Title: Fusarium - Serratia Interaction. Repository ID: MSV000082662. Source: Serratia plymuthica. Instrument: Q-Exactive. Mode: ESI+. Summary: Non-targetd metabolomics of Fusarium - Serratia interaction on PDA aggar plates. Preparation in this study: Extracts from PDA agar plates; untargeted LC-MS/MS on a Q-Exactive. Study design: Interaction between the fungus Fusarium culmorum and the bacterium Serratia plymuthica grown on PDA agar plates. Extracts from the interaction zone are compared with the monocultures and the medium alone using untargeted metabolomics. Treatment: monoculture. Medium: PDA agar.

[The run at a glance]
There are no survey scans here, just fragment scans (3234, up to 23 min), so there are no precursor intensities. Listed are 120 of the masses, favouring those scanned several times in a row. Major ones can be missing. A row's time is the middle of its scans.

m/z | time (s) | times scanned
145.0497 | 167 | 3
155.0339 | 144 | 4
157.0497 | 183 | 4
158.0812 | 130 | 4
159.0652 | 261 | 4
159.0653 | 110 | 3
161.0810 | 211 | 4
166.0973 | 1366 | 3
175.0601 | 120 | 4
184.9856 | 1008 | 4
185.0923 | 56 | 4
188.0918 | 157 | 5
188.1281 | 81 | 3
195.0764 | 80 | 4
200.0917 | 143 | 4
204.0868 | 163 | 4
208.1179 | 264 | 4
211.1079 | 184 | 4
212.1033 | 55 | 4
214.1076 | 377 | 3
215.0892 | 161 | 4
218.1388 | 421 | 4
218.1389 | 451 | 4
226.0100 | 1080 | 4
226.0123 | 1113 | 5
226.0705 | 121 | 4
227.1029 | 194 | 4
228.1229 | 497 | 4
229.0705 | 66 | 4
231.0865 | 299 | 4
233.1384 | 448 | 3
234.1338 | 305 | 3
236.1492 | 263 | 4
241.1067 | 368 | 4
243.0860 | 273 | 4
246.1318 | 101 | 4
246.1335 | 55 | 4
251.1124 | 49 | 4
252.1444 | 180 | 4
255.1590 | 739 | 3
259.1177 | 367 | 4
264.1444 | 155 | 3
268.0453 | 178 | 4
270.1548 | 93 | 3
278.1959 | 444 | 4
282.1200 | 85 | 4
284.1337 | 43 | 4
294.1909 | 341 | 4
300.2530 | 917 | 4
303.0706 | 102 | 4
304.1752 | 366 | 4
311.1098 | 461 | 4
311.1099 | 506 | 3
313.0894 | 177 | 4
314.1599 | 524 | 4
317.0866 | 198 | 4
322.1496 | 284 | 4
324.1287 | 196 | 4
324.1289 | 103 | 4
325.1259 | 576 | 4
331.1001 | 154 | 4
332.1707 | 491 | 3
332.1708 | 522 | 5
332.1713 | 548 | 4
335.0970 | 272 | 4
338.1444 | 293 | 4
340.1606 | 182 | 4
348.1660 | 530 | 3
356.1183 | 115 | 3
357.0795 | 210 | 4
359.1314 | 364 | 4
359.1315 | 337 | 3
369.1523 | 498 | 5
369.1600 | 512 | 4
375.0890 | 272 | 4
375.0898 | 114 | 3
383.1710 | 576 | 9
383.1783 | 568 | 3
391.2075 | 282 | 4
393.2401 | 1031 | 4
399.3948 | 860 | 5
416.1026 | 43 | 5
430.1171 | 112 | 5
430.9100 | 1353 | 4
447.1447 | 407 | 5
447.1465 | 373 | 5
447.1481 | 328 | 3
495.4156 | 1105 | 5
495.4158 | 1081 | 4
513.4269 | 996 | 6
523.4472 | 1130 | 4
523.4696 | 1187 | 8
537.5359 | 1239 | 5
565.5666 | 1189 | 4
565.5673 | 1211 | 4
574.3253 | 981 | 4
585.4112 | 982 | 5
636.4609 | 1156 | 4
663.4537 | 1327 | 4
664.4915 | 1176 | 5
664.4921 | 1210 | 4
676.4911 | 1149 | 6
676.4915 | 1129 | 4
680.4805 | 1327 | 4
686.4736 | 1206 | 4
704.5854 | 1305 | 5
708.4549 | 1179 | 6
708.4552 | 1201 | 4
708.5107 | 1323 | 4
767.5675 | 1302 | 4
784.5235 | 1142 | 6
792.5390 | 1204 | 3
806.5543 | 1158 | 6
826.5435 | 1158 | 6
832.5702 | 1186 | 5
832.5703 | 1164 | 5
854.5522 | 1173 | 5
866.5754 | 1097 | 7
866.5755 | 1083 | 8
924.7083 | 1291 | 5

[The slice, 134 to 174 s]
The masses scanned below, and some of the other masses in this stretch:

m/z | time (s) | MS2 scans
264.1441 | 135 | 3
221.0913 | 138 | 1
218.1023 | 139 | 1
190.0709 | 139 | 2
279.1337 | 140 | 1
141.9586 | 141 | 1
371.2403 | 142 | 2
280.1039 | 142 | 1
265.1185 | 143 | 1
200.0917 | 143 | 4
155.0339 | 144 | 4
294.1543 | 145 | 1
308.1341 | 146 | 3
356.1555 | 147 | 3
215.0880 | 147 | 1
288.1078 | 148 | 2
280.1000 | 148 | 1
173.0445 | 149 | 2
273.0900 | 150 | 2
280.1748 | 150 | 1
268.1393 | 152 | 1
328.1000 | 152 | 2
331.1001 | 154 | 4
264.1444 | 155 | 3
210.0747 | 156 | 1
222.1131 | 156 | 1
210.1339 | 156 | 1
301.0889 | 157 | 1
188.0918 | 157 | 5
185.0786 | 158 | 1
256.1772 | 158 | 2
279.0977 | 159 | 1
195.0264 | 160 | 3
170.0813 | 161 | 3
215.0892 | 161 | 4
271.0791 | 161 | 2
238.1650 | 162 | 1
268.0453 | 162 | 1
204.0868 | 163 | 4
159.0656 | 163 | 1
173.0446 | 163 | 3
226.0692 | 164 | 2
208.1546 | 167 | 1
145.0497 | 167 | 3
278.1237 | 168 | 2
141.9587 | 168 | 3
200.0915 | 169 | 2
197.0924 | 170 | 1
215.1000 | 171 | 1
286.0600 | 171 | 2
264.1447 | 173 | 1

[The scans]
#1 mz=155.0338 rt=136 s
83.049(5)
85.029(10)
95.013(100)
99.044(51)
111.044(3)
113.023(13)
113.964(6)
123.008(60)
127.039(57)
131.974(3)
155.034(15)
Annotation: Ion formula C7H7O4+; adduct and structure open.
Fragment ions:
- 83.049 C5H7O+ (C2O3 lost)
- 85.029 C4H5O2+ (C3H2O2 lost)
- 95.013 C5H3O2+ (C2H4O2 lost)
- 99.044 C5H7O2+ (C2O2 lost)
- 113.023 C5H5O3+ (C2H2O lost)
- 127.039 C6H7O3+ (CO lost)
- 155.034 precursor

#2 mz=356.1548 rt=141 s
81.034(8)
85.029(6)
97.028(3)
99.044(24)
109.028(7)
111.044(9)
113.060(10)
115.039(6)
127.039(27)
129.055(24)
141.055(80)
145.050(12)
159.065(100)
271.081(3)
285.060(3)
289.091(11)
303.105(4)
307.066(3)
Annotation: Ion C13H26NO10+, likely [M+NH4]+ of C13H22O10; structure open.
Fragment ions:
- 81.034 C5H5O+
- 85.029 C4H5O2+
- 99.044 C5H7O2+
- 109.028 C6H5O2+
- 111.044 C6H7O2+
- 113.060 C6H9O2+
- 115.039 C5H7O3+
- 127.039 C6H7O3+
- 129.055 C6H9O3+
- 141.055 C7H9O3+
- 145.050 C6H9O4+
- 159.065 C7H11O4+ (C6H15NO6 lost)
- 289.091 C12H17O8+

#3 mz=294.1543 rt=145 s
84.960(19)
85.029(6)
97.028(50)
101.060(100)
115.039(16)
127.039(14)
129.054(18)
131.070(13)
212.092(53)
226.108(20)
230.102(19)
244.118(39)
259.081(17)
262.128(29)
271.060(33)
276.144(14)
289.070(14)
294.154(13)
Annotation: Ion C12H24NO7+, likely [M+H]+ of C12H23NO7; structure open.
Fragment ions:
- 85.029 C4H5O2+
- 97.028 C5H5O2+
- 101.060 C5H9O2+ (C7H15NO5 lost)
- 115.039 C5H7O3+ (C7H17NO4 lost)
- 127.039 C6H7O3+
- 129.054 C6H9O3+ (C6H15NO4 lost)
- 131.070 C6H11O3+ (C6H13NO4 lost)
- 212.092 C10H14NO4+
- 226.108 C11H16NO4+
- 230.102 C10H16NO5+
- 244.118 C11H18NO5+
- 262.128 C11H20NO6+ (CH4O lost)
- 276.144 C12H22NO6+ (H2O lost)
- 294.154 precursor
Structure candidates for C12H23NO7 [M+H]+, most likely first:
- COC1OC(C)C(NC(=O)C(O)CCO)C(O)C1OC 31%
- something else 69%

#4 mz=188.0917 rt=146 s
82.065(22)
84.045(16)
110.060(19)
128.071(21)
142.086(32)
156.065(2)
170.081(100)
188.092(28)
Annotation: Ion C8H14NO4+, likely [M+H]+ of C8H13NO4; structure open.
Fragment ions:
- 82.065 C5H8N+ (C3H6O4 lost)
- 84.045 C4H6NO+ (C4H8O3 lost)
- 110.060 C6H8NO+ (C2H6O3 lost)
- 128.071 C6H10NO2+ (C2H4O2 lost)
- 142.086 C7H12NO2+ (CH2O2 lost)
- 170.081 C8H12NO3+ (H2O lost)
- 188.092 precursor

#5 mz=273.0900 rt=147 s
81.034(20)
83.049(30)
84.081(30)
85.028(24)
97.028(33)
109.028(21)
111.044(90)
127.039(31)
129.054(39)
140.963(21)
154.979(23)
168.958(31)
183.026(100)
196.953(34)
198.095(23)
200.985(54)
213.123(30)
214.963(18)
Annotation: Small ions: 111.044 C6H7O2+, 85.028 C4H5O2+, 84.081 C5H10N+, 83.049 C5H7O+, 81.034 C5H5O+. Often a marker: 84.081 (lysine or pipecolate immonium); isomers are possible.

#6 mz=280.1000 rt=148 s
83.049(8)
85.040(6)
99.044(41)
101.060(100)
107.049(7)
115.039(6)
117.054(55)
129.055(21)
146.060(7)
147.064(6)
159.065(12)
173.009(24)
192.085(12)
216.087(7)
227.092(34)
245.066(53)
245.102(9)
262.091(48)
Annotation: Small ions: 129.055 C6H9O3+, 117.054 C5H9O3+, 115.039 C5H7O3+, 107.049 C7H7O+, 85.040 C3H5N2O+.

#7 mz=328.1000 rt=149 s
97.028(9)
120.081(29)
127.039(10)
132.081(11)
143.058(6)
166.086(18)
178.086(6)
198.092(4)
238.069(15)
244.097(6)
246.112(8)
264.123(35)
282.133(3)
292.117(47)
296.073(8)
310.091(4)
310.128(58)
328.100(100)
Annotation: Mass differences fit CH4O to 296.073. Small ions: 132.081 C9H10N+, 120.081 C8H10N+, 97.028 C5H5O2+. Often a marker: 120.081 (phenylalanine immonium); isomers are possible.

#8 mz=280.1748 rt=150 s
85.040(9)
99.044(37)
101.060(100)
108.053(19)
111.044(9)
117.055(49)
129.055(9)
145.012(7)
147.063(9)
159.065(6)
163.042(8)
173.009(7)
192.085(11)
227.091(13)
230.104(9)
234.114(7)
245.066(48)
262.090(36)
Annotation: Ion formula probably C12H26NO6+.
Fragment ions:
- 99.044 C5H7O2+
- 101.060 C5H9O2+ (C7H17NO4 lost)
- 111.044 C6H7O2+
- 117.055 C5H9O3+ (C7H17NO3 lost)
- 129.055 C6H9O3+
- 145.012 C5H5O5+

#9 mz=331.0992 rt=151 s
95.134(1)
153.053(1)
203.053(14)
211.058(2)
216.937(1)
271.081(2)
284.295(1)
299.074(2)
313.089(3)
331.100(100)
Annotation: Ion C12H20NaO9+, likely [M+Na]+ of C12H20O9; structure open.
Fragment ions:
- 153.053 C6H10NaO3+ (C6H10O6 lost)
- 203.053 C6H12NaO6+ (C6H8O3 lost)
- 211.058 C8H12NaO5+ (C4H8O4 lost)
- 271.081 C12H15O7+
- 299.074 C11H16NaO8+ (CH4O lost)
- 313.089 C12H18NaO8+ (H2O lost)
- 331.100 precursor

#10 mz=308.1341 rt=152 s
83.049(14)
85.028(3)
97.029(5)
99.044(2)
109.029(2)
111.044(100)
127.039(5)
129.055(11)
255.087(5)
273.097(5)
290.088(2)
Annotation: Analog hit: 2-Hydroxy-4-(2-hydroxyethyl)phenyl-beta-D-glucopyranoside | OCCc1ccc(OC2OC(CO)C(O)C(O)C2O)c(O)c1 | [M+NH4]+ | delta -26.0157 | -C2H2. (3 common, 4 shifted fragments) Likely C12H18O8, observed as [M+NH4]+. The link is tentative.
Fragment ions:
- 85.028 C4H5O2+
- 111.044 C6H7O2+ (C6H15NO6 lost)
- 127.039 C6H7O3+ (C6H15NO5 lost)
- 129.055 C6H9O3+ (C6H13NO5 lost)
- 255.087 C12H15O6+ (2 H2O + NH3 lost)

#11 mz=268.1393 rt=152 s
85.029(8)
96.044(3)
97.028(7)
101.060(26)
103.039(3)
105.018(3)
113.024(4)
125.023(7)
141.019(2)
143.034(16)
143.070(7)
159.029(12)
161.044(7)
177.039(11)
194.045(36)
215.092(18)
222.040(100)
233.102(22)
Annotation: Ion formula probably C10H22NO7+. This ion alone may not settle the call.

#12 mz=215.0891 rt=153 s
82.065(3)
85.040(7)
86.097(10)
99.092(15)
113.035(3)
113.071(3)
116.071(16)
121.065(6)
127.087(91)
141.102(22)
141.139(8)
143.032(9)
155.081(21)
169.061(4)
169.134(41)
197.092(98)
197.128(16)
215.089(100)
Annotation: Ion formula C8H16NaO5+; adduct and structure open. This ion alone may not settle the call. Some main peaks are unassigned, so the spectrum may be mixed.

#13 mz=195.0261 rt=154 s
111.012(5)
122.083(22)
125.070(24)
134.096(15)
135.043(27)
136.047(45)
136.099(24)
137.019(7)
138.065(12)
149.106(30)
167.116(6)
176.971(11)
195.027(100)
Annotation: Ion formula C7H8NaO5+; adduct and structure open. This ion alone may not settle the call.

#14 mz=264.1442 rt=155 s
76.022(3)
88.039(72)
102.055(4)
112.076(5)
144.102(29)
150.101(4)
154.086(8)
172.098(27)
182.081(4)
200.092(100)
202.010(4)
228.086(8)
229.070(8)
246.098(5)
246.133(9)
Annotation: Ion C11H22NO6+, likely [M+H]+ of C11H21NO6; structure open.
Fragment ions:
- 88.039 C3H6NO2+ (C8H16O4 lost)
- 112.076 C6H10NO+ (C5H12O5 lost)
- 144.102 C7H14NO2+ (C4H8O4 lost)
- 154.086 C8H12NO2+
- 172.098 C8H14NO3+ (C3H8O3 lost)
- 200.092 C9H14NO4+
- 246.133 C11H20NO5+ (H2O lost)

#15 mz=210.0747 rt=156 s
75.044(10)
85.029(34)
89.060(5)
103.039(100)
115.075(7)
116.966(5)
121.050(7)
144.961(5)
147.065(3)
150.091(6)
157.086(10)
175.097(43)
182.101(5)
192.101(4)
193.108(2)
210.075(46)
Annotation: Ion formula probably C8H13NNaO4+. This ion alone may not settle the call.
Fragment ions:
- 75.044 C3H7O2+ (C5H6NNaO2 lost)
- 85.029 C4H5O2+ (C4H8NNaO2 lost)
- 89.060 C4H9O2+ (C4H4NNaO2 lost)
- 103.039 C4H7O3+ (C4H6NNaO lost)
- 115.075 C6H11O2+ (C2H2NNaO2 lost)
- 121.050 C4H9O4+ (C4H4NNa lost)
- 157.086 C8H13O3+ (NNaO lost)
- 210.075 precursor

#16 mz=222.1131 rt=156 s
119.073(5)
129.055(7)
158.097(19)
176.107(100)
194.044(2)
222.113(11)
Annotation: Tentatively 2-(2-oxopropylamino)-3-phenylpropanoic acid, CC(=O)CNC(Cc1ccccc1)C(=O)O (C12H15NO3, [M+H]+).
Fragment ions:
- 129.055 C6H9O3+ (C6H7N lost)
- 158.097 C11H12N+ (CH2O2 + H2O lost)
- 176.107 C11H14NO+ (CH2O2 lost)
- 222.113 precursor
Structure candidates for C12H15NO3 [M+H]+, most likely first:
- 2-(2-oxopropylamino)-3-phenylpropanoic acid, CC(=O)CNC(Cc1ccccc1)C(=O)O 55%
- something else 45%

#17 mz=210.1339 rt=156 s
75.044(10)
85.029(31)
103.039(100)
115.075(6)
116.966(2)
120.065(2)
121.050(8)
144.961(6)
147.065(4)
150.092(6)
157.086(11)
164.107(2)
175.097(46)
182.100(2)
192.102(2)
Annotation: Ion formula C8H20NO5+; adduct and structure open.
Fragment ions:
- 75.044 C3H7O2+ (C5H13NO3 lost)
- 85.029 C4H5O2+
- 103.039 C4H7O3+
- 115.075 C6H11O2+
- 121.050 C4H9O4+ (C4H11NO lost)
- 157.086 C8H13O3+ (2 H2O + NH3 lost)
- 175.097 C8H15O4+ (H2O + NH3 lost)

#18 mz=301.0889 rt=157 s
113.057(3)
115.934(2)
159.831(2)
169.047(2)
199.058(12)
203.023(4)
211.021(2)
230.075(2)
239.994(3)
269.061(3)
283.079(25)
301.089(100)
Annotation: Ion C11H18NaO8+, likely [M+Na]+ of C11H18O8; structure open.
Fragment ions:
- 113.057 C4H10NaO2+ (C7H8O6 lost)
- 169.047 C6H10NaO4+ (C5H8O4 lost)
- 199.058 C7H12NaO5+ (C4H6O3 lost)
- 211.021 C7H8NaO6+ (C4H10O2 lost)
- 283.079 C11H16NaO7+ (H2O lost)
- 301.089 precursor

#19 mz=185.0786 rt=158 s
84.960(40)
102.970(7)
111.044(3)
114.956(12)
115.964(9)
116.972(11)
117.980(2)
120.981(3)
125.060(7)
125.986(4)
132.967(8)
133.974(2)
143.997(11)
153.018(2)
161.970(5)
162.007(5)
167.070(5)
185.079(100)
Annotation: Reads as inorganic or metal-containing ion.

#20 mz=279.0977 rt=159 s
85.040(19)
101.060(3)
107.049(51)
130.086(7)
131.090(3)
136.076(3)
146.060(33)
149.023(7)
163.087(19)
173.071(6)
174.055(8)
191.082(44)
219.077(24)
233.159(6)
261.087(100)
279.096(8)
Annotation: Ion C13H15N2O5+, likely [M+H]+ of C13H14N2O5; structure open. Likely class: Carboxylic acids and derivatives.
Fragment ions:
- 85.040 C3H5N2O+ (C10H10O4 lost)
- 107.049 C7H7O+ (C6H8N2O4 lost)
- 146.060 C9H8NO+ (C4H7NO4 lost)
- 149.023 C8H5O3+ (C5H10N2O2 lost)
- 163.087 C9H11N2O+ (C4H4O4 lost)
- 173.071 C10H9N2O+ (C3H6O4 lost)
- 174.055 C10H8NO2+ (C3H7NO3 lost)
- 191.082 C10H11N2O2+ (C3H4O3 lost)
- 219.077 C11H11N2O3+ (C2H4O2 lost)
- 261.087 C13H13N2O4+ (H2O lost)
- 279.096 precursor
Structure candidates for C13H14N2O5 [M+H]+, most likely first:
- O=C(O)CC1NC(=O)C(Cc2ccc(O)cc2)NC1=O (in silico) 19%
- something else 81%

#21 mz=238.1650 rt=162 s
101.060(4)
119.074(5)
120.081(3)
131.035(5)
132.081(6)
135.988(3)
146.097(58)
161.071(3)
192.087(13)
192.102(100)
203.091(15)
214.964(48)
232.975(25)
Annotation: Ion formula probably C11H20N5O+. This ion alone may not settle the call.

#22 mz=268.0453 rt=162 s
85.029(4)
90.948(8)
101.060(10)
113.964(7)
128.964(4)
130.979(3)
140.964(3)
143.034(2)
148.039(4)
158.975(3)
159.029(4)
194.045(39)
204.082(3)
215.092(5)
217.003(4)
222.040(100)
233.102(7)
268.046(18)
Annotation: Ion formula C11H10NO7+; adduct and structure open.
Fragment ions:
- 148.039 C8H6NO2+ (C3H4O5 lost)
- 194.045 C9H8NO4+ (C2H2O3 lost)
- 222.040 C10H8NO5+ (CH2O2 lost)
- 268.046 precursor

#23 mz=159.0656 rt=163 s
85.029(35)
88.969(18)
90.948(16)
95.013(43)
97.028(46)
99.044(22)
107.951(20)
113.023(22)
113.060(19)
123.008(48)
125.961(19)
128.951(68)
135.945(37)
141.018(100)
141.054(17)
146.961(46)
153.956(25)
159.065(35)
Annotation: Ion formula probably C7H11O4+. Possibly formed in the source. Some main peaks are unassigned, so the spectrum may be mixed.

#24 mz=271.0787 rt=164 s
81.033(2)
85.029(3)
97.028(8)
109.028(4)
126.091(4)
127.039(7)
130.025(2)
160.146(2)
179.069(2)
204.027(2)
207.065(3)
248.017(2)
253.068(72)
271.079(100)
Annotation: Ion formula C10H16NaO7+; adduct and structure open. This ion alone may not settle the call.
Fragment ions:
- 97.028 C5H5O2+ (C5H11NaO5 lost)
- 109.028 C6H5O2+
- 127.039 C6H7O3+ (C4H9NaO4 lost)
- 253.068 C10H14NaO6+ (H2O lost)
- 271.079 precursor

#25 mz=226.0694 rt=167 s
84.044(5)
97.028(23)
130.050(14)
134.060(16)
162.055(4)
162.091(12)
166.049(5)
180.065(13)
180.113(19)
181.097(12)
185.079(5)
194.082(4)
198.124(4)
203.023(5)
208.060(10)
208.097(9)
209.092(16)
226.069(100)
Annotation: Ion formula C8H13NNaO5+; adduct and structure open. This ion alone may not settle the call.

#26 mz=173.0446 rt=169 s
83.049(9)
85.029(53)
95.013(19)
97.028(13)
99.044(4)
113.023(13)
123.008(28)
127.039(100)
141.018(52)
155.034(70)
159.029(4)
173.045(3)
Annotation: Ion formula C7H9O5+; adduct and structure open.
Fragment ions:
- 83.049 C5H7O+ (C2H2O4 lost)
- 85.029 C4H5O2+ (C3H4O3 lost)
- 95.013 C5H3O2+ (C2H6O3 lost)
- 97.028 C5H5O2+ (C2H4O3 lost)
- 113.023 C5H5O3+ (C2H4O2 lost)
- 127.039 C6H7O3+ (CH2O2 lost)
- 141.018 C6H5O4+ (CH4O lost)
- 155.034 C7H7O4+ (H2O lost)
- 159.029 C6H7O5+ (CH2 lost)
- 173.045 precursor

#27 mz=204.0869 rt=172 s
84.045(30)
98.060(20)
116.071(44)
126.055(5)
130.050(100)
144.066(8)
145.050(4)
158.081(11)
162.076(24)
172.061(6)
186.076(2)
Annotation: Ion C8H14NO5+, likely [M+H]+ of C8H13NO5; structure open.
Fragment ions:
- 84.045 C4H6NO+ (C4H8O4 lost)
- 98.060 C5H8NO+ (C3H6O4 lost)
- 116.071 C5H10NO2+ (C3H4O3 lost)
- 126.055 C6H8NO2+ (C2H6O3 lost)
- 130.050 C5H8NO3+ (C3H6O2 lost)
- 144.066 C6H10NO3+ (C2H4O2 lost)
- 158.081 C7H12NO3+ (CH2O2 lost)
- 162.076 C6H12NO4+ (C2H2O lost)
- 172.061 C7H10NO4+ (CH4O lost)

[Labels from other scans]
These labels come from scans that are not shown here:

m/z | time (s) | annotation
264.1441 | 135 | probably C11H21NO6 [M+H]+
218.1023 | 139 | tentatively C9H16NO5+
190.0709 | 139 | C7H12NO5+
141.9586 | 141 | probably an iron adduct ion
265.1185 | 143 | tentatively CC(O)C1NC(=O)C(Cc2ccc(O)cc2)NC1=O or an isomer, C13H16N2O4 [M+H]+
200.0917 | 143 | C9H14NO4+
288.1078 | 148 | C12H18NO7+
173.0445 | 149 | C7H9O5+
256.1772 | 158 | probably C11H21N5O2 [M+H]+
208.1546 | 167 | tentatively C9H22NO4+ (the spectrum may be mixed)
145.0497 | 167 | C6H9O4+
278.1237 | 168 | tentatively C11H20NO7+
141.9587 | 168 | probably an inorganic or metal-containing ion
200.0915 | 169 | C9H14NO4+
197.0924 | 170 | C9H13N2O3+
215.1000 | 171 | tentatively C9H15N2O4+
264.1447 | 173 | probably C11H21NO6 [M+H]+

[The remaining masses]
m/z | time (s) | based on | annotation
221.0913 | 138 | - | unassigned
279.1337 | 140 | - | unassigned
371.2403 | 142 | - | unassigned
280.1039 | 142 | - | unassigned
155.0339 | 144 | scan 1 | C7H7O4+
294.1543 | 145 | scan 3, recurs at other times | probably C12H23NO7 [M+H]+ (perhaps background, or a peak's tail)
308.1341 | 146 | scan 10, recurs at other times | probably C12H18O8 [M+NH4]+ (perhaps background, or a peak's tail)
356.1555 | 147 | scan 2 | probably C13H22O10 [M+NH4]+
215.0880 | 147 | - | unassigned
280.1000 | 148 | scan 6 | unassigned
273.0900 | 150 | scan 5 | unassigned
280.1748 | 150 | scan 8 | tentatively C12H26NO6+
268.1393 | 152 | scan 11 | tentatively C10H22NO7+
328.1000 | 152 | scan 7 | unassigned
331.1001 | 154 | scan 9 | probably C12H20O9 [M+Na]+
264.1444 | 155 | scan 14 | probably C11H21NO6 [M+H]+
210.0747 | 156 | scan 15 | tentatively C8H13NNaO4+
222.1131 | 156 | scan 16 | tentatively 2-(2-oxopropylamino)-3-phenylpropanoic acid, C12H15NO3 [M+H]+
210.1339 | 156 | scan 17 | C8H20NO5+
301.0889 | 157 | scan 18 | probably C11H18O8 [M+Na]+
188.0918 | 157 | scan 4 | probably C8H13NO4 [M+H]+
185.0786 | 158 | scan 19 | probably an inorganic or metal-containing ion
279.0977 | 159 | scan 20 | probably C13H14N2O5 [M+H]+
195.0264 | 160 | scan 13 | probably C7H8NaO5+
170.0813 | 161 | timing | probably [M+H-H2O]+ of the molecule that gives 188.0918 (C8H13NO4)
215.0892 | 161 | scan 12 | probably C8H16NaO5+ (the spectrum may be mixed)
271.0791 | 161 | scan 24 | probably C10H16NaO7+
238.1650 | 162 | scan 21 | tentatively C11H20N5O+
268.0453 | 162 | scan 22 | C11H10NO7+
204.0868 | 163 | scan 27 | probably C8H13NO5 [M+H]+
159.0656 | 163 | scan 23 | tentatively C7H11O4+ (the spectrum may be mixed)
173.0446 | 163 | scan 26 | C7H9O5+
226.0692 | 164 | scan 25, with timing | probably [M+Na]+ of the molecule that gives 204.0868 (C8H13NO5)
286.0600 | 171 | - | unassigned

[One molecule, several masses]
- At 157 s, 2 masses probably come from one molecule, C8H13NO4: 188.0918 [M+H]+ and 170.0813 [M+H-H2O]+.
- At 163 s, 2 masses probably come from one molecule, C8H13NO5: 204.0868 [M+H]+ and 226.0692 [M+Na]+.